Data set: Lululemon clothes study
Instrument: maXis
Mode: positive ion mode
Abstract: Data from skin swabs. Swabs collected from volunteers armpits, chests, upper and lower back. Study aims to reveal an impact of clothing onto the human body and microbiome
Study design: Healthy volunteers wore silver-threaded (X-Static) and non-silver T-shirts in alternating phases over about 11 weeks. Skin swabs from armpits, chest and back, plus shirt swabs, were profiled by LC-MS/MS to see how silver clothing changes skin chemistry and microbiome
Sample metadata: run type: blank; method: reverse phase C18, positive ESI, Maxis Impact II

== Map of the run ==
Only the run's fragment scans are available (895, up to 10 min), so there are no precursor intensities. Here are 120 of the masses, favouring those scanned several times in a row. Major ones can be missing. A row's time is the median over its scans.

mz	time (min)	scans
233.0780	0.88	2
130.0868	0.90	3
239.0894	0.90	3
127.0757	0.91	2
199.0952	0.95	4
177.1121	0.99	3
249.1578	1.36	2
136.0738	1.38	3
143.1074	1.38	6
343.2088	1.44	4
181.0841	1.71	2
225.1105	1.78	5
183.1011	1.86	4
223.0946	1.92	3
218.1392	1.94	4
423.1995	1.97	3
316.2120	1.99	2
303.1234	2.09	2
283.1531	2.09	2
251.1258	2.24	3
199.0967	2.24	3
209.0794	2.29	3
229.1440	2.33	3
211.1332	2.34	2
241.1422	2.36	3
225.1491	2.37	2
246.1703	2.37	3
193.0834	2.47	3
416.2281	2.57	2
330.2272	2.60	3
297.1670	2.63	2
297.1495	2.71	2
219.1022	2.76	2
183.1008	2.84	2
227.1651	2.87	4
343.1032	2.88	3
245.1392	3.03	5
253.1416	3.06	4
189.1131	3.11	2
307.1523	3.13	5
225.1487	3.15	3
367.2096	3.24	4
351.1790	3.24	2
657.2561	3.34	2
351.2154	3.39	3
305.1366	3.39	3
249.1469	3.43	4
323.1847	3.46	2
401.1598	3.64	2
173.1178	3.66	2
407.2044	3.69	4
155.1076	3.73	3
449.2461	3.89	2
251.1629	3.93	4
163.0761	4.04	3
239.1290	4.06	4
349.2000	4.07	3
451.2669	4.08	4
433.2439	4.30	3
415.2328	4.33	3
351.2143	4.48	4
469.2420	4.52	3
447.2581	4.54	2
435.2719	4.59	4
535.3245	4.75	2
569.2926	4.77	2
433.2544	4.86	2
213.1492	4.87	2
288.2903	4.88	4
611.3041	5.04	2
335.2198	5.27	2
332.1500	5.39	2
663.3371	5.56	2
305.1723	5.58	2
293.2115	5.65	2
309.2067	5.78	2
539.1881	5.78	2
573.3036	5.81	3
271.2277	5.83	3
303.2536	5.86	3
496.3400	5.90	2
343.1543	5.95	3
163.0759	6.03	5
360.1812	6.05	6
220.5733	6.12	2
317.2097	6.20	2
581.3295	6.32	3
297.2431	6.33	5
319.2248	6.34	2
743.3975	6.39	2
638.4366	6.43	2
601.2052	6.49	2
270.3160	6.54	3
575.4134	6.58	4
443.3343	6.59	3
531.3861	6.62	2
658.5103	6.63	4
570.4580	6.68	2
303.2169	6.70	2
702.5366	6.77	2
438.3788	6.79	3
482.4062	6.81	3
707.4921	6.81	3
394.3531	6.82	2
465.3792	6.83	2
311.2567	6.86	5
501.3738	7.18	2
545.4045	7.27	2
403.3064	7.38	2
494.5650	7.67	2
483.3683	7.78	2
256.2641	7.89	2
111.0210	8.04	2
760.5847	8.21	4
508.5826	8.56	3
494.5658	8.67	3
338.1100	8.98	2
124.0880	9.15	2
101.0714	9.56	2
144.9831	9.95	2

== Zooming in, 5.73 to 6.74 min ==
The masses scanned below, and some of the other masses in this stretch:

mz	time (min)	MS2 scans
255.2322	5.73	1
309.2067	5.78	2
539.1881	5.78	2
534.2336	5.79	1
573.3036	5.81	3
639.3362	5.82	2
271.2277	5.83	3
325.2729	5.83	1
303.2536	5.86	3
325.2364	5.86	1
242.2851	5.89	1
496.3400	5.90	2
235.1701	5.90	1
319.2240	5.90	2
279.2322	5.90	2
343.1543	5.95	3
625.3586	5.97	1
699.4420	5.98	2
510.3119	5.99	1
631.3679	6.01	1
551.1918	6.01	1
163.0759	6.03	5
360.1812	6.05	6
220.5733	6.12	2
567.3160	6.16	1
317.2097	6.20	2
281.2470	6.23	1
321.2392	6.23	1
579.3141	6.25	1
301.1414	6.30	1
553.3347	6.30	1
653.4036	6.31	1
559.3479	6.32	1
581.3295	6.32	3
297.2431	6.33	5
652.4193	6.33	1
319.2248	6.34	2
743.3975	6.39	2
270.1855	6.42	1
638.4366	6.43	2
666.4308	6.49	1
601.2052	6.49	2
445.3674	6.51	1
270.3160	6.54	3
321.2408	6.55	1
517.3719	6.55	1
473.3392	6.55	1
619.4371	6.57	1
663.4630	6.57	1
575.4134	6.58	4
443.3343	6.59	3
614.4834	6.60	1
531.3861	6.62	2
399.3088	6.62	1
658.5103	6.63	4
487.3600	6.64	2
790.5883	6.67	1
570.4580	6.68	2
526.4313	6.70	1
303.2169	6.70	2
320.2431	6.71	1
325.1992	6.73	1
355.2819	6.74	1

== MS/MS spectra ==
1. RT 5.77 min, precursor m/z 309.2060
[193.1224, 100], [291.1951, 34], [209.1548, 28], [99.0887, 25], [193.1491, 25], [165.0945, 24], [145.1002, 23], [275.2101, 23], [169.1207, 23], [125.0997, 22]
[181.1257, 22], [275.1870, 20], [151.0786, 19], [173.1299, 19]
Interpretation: Tentative composition C18H29O4+. Much of the strong signal is not assigned to this ion.

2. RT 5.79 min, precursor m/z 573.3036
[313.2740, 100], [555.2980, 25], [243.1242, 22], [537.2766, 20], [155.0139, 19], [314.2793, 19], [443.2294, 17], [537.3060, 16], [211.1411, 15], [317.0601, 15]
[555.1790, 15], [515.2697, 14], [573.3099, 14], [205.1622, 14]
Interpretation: A weak lead: LPI 16:0, C25H49O12P, [M+H]+.
Peak assignments:
- 573.3099: C25H50O12P+ (precursor)
- 555.2980: C25H48O11P+ loss of H2O
- 537.2766: C25H46O10P+ loss of 2 H2O
- 443.2294: C22H35O9+
- 317.0601: C9H18O10P+
- 313.2740: C19H37O3+
- 243.1242: C12H19O5+

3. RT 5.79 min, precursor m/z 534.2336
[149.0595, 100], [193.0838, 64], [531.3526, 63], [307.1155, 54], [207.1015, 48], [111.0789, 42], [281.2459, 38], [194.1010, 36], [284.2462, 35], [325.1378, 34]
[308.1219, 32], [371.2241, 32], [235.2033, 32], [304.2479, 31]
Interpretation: Tentative composition C27H36NO10+. This spectrum alone may not be enough to confirm it.
Peak assignments:
- 371.2241: C23H31O4+
- 307.1155: C16H19O6+
- 235.2033: C16H27O+
- 207.1015: C12H15O3+
- 194.1010: C7H16NO5+
- 193.0838: C11H13O3+
- 149.0595: C9H9O2+
- 111.0789: C7H11O+

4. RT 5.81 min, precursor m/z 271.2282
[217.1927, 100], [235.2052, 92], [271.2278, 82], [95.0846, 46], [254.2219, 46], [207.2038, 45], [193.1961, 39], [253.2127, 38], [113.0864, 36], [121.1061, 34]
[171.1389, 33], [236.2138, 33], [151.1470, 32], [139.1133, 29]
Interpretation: Composition C16H31O3+; not identified further. A better scan would help confirm this.

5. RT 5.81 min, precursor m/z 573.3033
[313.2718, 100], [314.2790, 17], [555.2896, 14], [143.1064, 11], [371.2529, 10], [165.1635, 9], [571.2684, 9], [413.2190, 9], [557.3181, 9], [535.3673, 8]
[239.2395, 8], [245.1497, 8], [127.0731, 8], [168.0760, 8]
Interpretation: A weak lead: LPI 16:0, C25H49O12P, [M+H]+.
Peak assignments:
- 555.2896: C25H48O11P+ loss of H2O
- 371.2529: C17H40O6P+
- 313.2718: C19H37O3+
- 239.2395: C16H31O+
- 165.1635: C12H21+
- 143.1064: C8H15O2+

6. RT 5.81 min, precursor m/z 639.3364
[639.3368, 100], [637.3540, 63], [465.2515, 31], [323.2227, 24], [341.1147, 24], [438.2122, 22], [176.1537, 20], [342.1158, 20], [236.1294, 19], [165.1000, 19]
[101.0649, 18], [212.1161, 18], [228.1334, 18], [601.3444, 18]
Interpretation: Formula: undetermined. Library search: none.

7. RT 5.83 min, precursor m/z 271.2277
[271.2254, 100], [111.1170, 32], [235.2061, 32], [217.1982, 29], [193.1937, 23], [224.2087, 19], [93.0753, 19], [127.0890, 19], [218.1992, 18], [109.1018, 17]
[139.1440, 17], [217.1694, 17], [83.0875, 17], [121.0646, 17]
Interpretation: Tentative composition C16H31O3+.

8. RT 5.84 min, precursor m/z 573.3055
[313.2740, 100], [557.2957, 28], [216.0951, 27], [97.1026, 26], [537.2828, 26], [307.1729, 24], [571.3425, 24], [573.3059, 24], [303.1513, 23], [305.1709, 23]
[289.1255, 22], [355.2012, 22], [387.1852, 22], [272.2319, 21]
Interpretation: Losses from the precursor: 2 H2O to 537.2828. Fragments with one fitting formula: 97.1026 C7H13+. Formula: undetermined. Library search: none.

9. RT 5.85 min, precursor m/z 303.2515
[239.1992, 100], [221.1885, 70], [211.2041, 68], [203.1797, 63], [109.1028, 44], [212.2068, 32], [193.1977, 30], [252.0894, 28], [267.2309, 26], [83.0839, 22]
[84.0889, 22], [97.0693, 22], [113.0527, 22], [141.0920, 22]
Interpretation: Tentative composition C17H35O4+.

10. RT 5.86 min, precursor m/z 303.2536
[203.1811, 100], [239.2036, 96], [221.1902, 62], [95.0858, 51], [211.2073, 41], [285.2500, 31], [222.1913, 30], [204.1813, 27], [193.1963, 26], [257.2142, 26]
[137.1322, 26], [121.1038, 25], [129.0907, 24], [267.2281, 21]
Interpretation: Tentative composition C17H35O4+.
Peak assignments:
- 257.2142: C15H29O3+ loss of C2H6O
- 239.2036: C15H27O2+
- 221.1902: C15H25O+
- 211.2073: C14H27O+ loss of C3H8O3
- 203.1811: C15H23+
- 193.1963: C14H25+
- 137.1322: C10H17+
- 129.0907: C7H13O2+
- 95.0858: C7H11+

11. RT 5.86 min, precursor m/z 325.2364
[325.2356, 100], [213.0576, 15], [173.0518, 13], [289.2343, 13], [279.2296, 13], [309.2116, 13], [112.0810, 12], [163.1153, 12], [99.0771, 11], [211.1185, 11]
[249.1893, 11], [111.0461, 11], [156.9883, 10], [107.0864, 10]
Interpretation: Tentative composition C17H34NaO4+. Another ion of the same compound would help confirm this.

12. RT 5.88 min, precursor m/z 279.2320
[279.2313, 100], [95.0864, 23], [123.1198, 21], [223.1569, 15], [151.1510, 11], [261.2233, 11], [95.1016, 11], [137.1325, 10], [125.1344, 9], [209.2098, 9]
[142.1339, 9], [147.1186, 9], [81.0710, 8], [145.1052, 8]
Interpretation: Tentative composition C18H31O2+.

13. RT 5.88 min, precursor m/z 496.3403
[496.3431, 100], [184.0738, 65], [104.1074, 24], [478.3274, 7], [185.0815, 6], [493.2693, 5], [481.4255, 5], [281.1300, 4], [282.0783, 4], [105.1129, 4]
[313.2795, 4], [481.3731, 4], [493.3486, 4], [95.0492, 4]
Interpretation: LPC 16:0, C24H50NO7P, [M+H]+; lysophosphatidylcholine by its class-specific fragments. Branching and the place of the chain on the backbone are not determined.
Peak assignments:
- 496.3431: C24H51NO7P+ (precursor)
- 478.3274: C24H49NO6P+ loss of H2O
- 185.0815: C9H13O4+
- 104.1074: C5H14NO+
- 95.0492: C6H7O+

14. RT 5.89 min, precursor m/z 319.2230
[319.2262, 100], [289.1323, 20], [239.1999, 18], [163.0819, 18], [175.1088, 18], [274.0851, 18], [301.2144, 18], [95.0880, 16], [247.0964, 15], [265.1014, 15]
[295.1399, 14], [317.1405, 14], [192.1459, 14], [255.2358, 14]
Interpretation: Tentative composition C20H31O3+. A better scan would help confirm this.

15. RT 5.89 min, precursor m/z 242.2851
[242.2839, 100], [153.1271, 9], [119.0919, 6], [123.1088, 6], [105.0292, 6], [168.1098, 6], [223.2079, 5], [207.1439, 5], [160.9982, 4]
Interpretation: Tentative composition C16H36N+. A better scan would help confirm this.

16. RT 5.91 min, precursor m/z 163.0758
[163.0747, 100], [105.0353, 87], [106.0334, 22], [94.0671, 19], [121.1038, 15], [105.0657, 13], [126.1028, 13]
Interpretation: Tentative composition C10H11O2+. May be an in-source fragment.
Peak assignments:
- 163.0747: C10H11O2+ (precursor)
- 105.0353: C7H5O+ loss of C3H6O

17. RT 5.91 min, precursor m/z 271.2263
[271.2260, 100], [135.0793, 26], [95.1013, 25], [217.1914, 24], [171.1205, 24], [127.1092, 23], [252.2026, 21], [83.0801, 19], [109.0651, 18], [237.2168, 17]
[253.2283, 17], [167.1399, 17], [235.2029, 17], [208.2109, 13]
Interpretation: Tentative composition C16H31O3+. A better scan would help confirm this. Much of the strong signal is not assigned to this ion.

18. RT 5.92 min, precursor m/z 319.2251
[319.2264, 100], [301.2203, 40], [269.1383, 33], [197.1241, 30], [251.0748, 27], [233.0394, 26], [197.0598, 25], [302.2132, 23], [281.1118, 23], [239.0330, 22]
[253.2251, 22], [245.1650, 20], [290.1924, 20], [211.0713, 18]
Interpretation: Tentative composition C20H31O3+. A better scan would help confirm this. Much of the strong signal is not assigned to this ion.

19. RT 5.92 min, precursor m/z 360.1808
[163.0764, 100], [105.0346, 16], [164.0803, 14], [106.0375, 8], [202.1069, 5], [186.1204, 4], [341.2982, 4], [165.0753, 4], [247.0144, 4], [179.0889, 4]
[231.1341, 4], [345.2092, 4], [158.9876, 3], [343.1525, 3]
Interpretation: Composition C20H26NO5+; not identified further. A better scan would help confirm this.
Peak assignments:
- 202.1069: C9H16NO4+
- 163.0764: C10H11O2+
- 105.0346: C7H5O+

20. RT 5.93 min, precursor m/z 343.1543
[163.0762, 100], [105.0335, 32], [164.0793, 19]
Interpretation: [M+H]+ of C20H22O5; best candidate, uncertain: Di(propylene glycol) dibenzoate, CC(COCC(C)OC(=O)c1ccccc1)OC(=O)c1ccccc1. A better scan would help confirm this.
Candidates for C20H22O5 [M+H]+, with the chance of each:
- Di(propylene glycol) dibenzoate, CC(COCC(C)OC(=O)c1ccccc1)OC(=O)c1ccccc1 (59%)
- 2-(2-benzoyloxypropoxy)propyl benzoate, CC(COC(=O)c1ccccc1)OCC(C)OC(=O)c1ccccc1 (8%)
- 3-(3-benzoyloxypropoxy)propyl benzoate, O=C(OCCCOCCCOC(=O)c1ccccc1)c1ccccc1 (5%)
- something else (28%)
Peak assignments:
- 163.0762: C10H11O2+
- 105.0335: C7H5O+

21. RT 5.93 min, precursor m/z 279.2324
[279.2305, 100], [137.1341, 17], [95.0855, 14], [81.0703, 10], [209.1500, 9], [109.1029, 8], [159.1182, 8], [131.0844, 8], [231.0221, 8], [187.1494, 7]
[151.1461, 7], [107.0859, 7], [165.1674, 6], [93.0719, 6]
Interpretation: Composition C18H31O2+; not identified further.

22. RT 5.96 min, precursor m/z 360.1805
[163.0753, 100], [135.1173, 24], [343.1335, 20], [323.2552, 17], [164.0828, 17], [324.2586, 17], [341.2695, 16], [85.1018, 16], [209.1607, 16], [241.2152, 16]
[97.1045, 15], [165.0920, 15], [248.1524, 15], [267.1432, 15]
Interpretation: Tentative composition C20H26NO5+. A better scan would help confirm this.

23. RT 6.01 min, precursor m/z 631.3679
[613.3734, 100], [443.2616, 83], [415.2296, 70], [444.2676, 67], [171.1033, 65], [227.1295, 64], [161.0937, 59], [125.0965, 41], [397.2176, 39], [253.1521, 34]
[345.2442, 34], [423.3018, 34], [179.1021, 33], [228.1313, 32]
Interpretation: Formula: undetermined. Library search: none.

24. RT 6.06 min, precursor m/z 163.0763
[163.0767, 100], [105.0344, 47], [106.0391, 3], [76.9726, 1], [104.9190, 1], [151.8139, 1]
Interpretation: Composition C10H11O2+; not identified further.
Candidates, with the chance of each:
- Allyl benzoate, C=CCOC(=O)c1ccccc1 as [M+H]+ (37%)
- Benzoylacetone, CC(=O)CC(=O)c1ccccc1 as [M+H]+ (11%)
- 3-hydroxypropyl benzoate, O=C(OCCCO)c1ccccc1 as [M+H-H2O]+ (6%)
- something else (46%)
Peak assignments:
- 163.0767: C10H11O2+ (precursor)
- 105.0344: C7H5O+ loss of C3H6O

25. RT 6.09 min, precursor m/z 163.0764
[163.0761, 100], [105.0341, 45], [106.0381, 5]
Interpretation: Tentative composition C10H11O2+.
Candidates for C10H10O2 [M+H]+, with the chance of each:
- Allyl benzoate, C=CCOC(=O)c1ccccc1 (25%)
- Benzoylacetone, CC(=O)CC(=O)c1ccccc1 (5%)
- 1-(7-methoxycyclohepta-1,3,4,6-tetraen-1-yl)ethanone, COC1=CC=C=CC=C1C(C)=O (3%)
- something else (67%)
Peak assignments:
- 163.0761: C10H11O2+ (precursor)
- 105.0341: C7H5O+ loss of C3H6O

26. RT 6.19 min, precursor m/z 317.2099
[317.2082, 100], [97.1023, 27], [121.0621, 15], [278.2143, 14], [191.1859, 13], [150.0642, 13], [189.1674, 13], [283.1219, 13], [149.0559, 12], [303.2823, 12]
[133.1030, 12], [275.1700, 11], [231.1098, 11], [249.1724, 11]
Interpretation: Composition C18H30NaO3+; not identified further. Another ion of the same compound would help confirm this.

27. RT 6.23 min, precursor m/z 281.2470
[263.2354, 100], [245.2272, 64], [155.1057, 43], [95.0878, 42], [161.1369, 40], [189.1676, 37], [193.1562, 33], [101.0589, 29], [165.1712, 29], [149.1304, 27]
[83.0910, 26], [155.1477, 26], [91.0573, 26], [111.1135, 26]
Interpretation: Composition C18H33O2+; not identified further. Much of the strong signal is not assigned to this ion.

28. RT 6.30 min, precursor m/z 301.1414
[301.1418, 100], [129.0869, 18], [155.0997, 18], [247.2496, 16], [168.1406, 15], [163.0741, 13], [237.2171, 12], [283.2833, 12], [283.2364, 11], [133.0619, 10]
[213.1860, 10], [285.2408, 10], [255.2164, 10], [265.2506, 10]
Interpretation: Tentative composition C16H22NaO4+. A better scan would help confirm this.

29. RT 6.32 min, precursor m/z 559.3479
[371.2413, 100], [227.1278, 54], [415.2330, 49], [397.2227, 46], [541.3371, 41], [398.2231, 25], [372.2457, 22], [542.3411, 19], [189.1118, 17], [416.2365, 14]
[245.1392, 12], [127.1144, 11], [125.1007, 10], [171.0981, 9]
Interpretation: Tentative composition C29H51O10+.
Peak assignments:
- 541.3371: C29H49O9+ loss of H2O
- 415.2330: C21H35O8+
- 397.2227: C21H33O7+
- 371.2413: C20H35O6+
- 245.1392: C12H21O5+
- 227.1278: C12H19O4+
- 189.1118: C9H17O4+

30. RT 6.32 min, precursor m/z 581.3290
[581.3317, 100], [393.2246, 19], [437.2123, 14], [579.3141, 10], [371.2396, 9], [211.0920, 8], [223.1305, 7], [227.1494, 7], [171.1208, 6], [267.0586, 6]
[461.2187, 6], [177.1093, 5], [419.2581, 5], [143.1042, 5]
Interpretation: Tentative composition C29H50NaO10+.
Peak assignments:
- 581.3317: C29H50NaO10+ (precursor)
- 437.2123: C21H34NaO8+
- 211.0920: C9H16NaO4+

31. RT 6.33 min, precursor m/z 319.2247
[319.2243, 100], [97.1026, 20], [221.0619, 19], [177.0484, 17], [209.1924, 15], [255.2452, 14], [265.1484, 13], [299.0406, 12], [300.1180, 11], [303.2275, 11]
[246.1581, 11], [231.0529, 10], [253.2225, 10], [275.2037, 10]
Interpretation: Tentative composition C20H31O3+. A better scan would help confirm this.

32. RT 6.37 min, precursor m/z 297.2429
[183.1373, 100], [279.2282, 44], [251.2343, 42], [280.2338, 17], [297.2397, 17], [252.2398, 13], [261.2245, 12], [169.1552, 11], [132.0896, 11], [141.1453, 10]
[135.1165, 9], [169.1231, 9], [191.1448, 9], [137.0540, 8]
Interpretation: Composition C18H33O3+; not identified further. A better scan would help confirm this.
Peak assignments:
- 297.2397: C18H33O3+ (precursor)
- 261.2245: C18H29O+ loss of 2 H2O
- 251.2343: C17H31O+ loss of CH2O2
- 183.1373: C11H19O2+
- 169.1231: C10H17O2+
- 135.1165: C10H15+

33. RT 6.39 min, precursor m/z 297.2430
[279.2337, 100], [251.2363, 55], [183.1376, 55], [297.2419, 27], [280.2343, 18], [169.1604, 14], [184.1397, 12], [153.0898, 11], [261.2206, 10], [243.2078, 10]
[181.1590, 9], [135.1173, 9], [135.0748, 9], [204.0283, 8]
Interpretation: Ion C18H33O3+, likely [M+H]+ of C18H32O3; structure open.
Peak assignments:
- 297.2419: C18H33O3+ (precursor)
- 279.2337: C18H31O2+ loss of H2O
- 261.2206: C18H29O+ loss of 2 H2O
- 251.2363: C17H31O+ loss of CH2O2
- 183.1376: C11H19O2+
- 181.1590: C12H21O+
- 169.1604: C11H21O+
- 153.0898: C9H13O2+
- 135.1173: C10H15+

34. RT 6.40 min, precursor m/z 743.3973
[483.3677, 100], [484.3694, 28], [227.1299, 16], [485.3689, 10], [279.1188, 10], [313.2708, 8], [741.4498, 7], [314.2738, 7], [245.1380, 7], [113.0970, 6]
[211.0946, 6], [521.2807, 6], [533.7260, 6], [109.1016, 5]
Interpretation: Probably PI 25:1;O2, C34H63O15P, as [M+H]+.
Peak assignments:
- 483.3677: C28H51O6+
- 313.2708: C19H37O3+
- 279.1188: C22H15+
- 245.1380: C12H21O5+
- 227.1299: C12H19O4+
- 211.0946: C11H15O4+
- 113.0970: C7H13O+
- 109.1016: C8H13+

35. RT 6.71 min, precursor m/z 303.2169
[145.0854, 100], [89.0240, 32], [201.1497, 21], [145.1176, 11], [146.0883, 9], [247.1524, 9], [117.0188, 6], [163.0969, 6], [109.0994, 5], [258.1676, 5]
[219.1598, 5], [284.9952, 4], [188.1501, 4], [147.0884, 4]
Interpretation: Ion C16H31O5+, likely [M+H]+ of C16H30O5; structure open. Likely class: Fatty Acyls.
Candidates for C16H30O5 [M+H]+, with the chance of each:
- dibutyl 2-butoxybutanedioate, CCCCOC(=O)CC(OCCCC)C(=O)OCCCC (50%)
- bis(2-methylpropyl) 2-(2-methylpropoxy)butanedioate, CC(C)COC(=O)CC(OCC(C)C)C(=O)OCC(C)C (15%)
- something else (35%)
Peak assignments:
- 247.1524: C12H23O5+ loss of C4H8
- 219.1598: C11H23O4+ loss of C5H8O
- 201.1497: C11H21O3+
- 163.0969: C7H15O4+
- 145.0854: C7H13O3+
- 117.0188: C4H5O4+
- 109.0994: C8H13+
- 89.0240: C3H5O3+

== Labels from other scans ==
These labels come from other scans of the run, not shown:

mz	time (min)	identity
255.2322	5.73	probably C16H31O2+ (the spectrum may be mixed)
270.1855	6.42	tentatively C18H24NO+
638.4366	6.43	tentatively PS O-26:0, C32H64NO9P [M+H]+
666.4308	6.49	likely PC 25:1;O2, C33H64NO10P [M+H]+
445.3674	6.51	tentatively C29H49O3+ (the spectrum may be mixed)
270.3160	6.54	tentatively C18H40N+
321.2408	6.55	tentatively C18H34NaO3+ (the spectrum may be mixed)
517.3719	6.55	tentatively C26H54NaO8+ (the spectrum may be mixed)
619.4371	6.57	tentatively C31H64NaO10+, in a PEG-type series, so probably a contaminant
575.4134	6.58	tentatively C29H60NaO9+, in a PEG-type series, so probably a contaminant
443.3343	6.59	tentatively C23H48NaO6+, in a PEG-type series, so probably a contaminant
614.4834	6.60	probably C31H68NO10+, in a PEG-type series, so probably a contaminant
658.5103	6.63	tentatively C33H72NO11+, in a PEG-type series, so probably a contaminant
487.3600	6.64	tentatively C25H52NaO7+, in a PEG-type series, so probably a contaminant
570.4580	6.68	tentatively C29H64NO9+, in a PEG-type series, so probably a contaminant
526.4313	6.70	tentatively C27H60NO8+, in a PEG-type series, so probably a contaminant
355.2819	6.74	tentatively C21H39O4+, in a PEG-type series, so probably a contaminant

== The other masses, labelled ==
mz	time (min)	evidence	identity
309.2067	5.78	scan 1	tentatively C18H29O4+ (the spectrum may be mixed)
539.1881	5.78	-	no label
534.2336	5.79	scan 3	tentatively C27H36NO10+
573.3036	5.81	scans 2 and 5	tentatively LPI 16:0, C25H49O12P [M+H]+
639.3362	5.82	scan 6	no label
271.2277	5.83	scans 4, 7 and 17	probably C16H31O3+
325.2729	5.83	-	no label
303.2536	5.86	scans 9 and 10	tentatively C17H35O4+
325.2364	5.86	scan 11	tentatively C17H34NaO4+
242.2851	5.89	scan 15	tentatively C16H36N+
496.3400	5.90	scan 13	LPC 16:0, C24H50NO7P [M+H]+
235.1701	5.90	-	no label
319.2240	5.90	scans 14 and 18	tentatively C20H31O3+
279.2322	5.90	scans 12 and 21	tentatively C18H31O2+
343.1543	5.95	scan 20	tentatively Di(propylene glycol) dibenzoate, C20H22O5 [M+H]+, usually a lab contaminant
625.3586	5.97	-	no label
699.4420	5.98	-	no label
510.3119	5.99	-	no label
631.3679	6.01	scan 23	no label
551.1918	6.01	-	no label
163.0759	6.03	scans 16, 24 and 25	tentatively C10H11O2+
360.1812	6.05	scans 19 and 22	probably C20H26NO5+
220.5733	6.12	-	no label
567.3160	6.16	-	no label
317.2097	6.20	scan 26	probably C18H30NaO3+
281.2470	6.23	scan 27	probably C18H33O2+ (the spectrum may be mixed)
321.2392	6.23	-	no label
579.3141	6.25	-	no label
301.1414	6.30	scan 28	tentatively C16H22NaO4+
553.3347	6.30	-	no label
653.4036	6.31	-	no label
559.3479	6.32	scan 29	tentatively C29H51O10+
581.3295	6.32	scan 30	tentatively C29H50NaO10+
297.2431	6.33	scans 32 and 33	probably C18H32O3 [M+H]+
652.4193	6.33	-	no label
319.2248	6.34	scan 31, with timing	tentatively C20H31O3+, though it may just be [M+Na]+ of the molecule that gives 297.2431 (C18H32O3)
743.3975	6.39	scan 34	likely PI 25:1;O2, C34H63O15P [M+H]+
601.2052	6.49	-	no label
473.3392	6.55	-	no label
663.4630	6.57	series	probably an ethoxylated polymer, in a series 44.026 Da apart in neutral mass
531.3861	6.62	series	probably an ethoxylated polymer, in a series 44.026 Da apart in neutral mass
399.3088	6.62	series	probably an ethoxylated polymer, in a series 44.026 Da apart in neutral mass
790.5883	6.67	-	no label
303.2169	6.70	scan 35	probably C16H30O5 [M+H]+
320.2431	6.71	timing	probably [M+NH4]+ of the molecule that gives 303.2169 (C16H30O5)
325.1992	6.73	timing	probably [M+Na]+ of the molecule that gives 303.2169 (C16H30O5)

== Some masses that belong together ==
- At 6.70 min, 3 masses probably come from one molecule, C16H30O5: 303.2169 [M+H]+, 325.1992 [M+Na]+ and 320.2431 [M+NH4]+.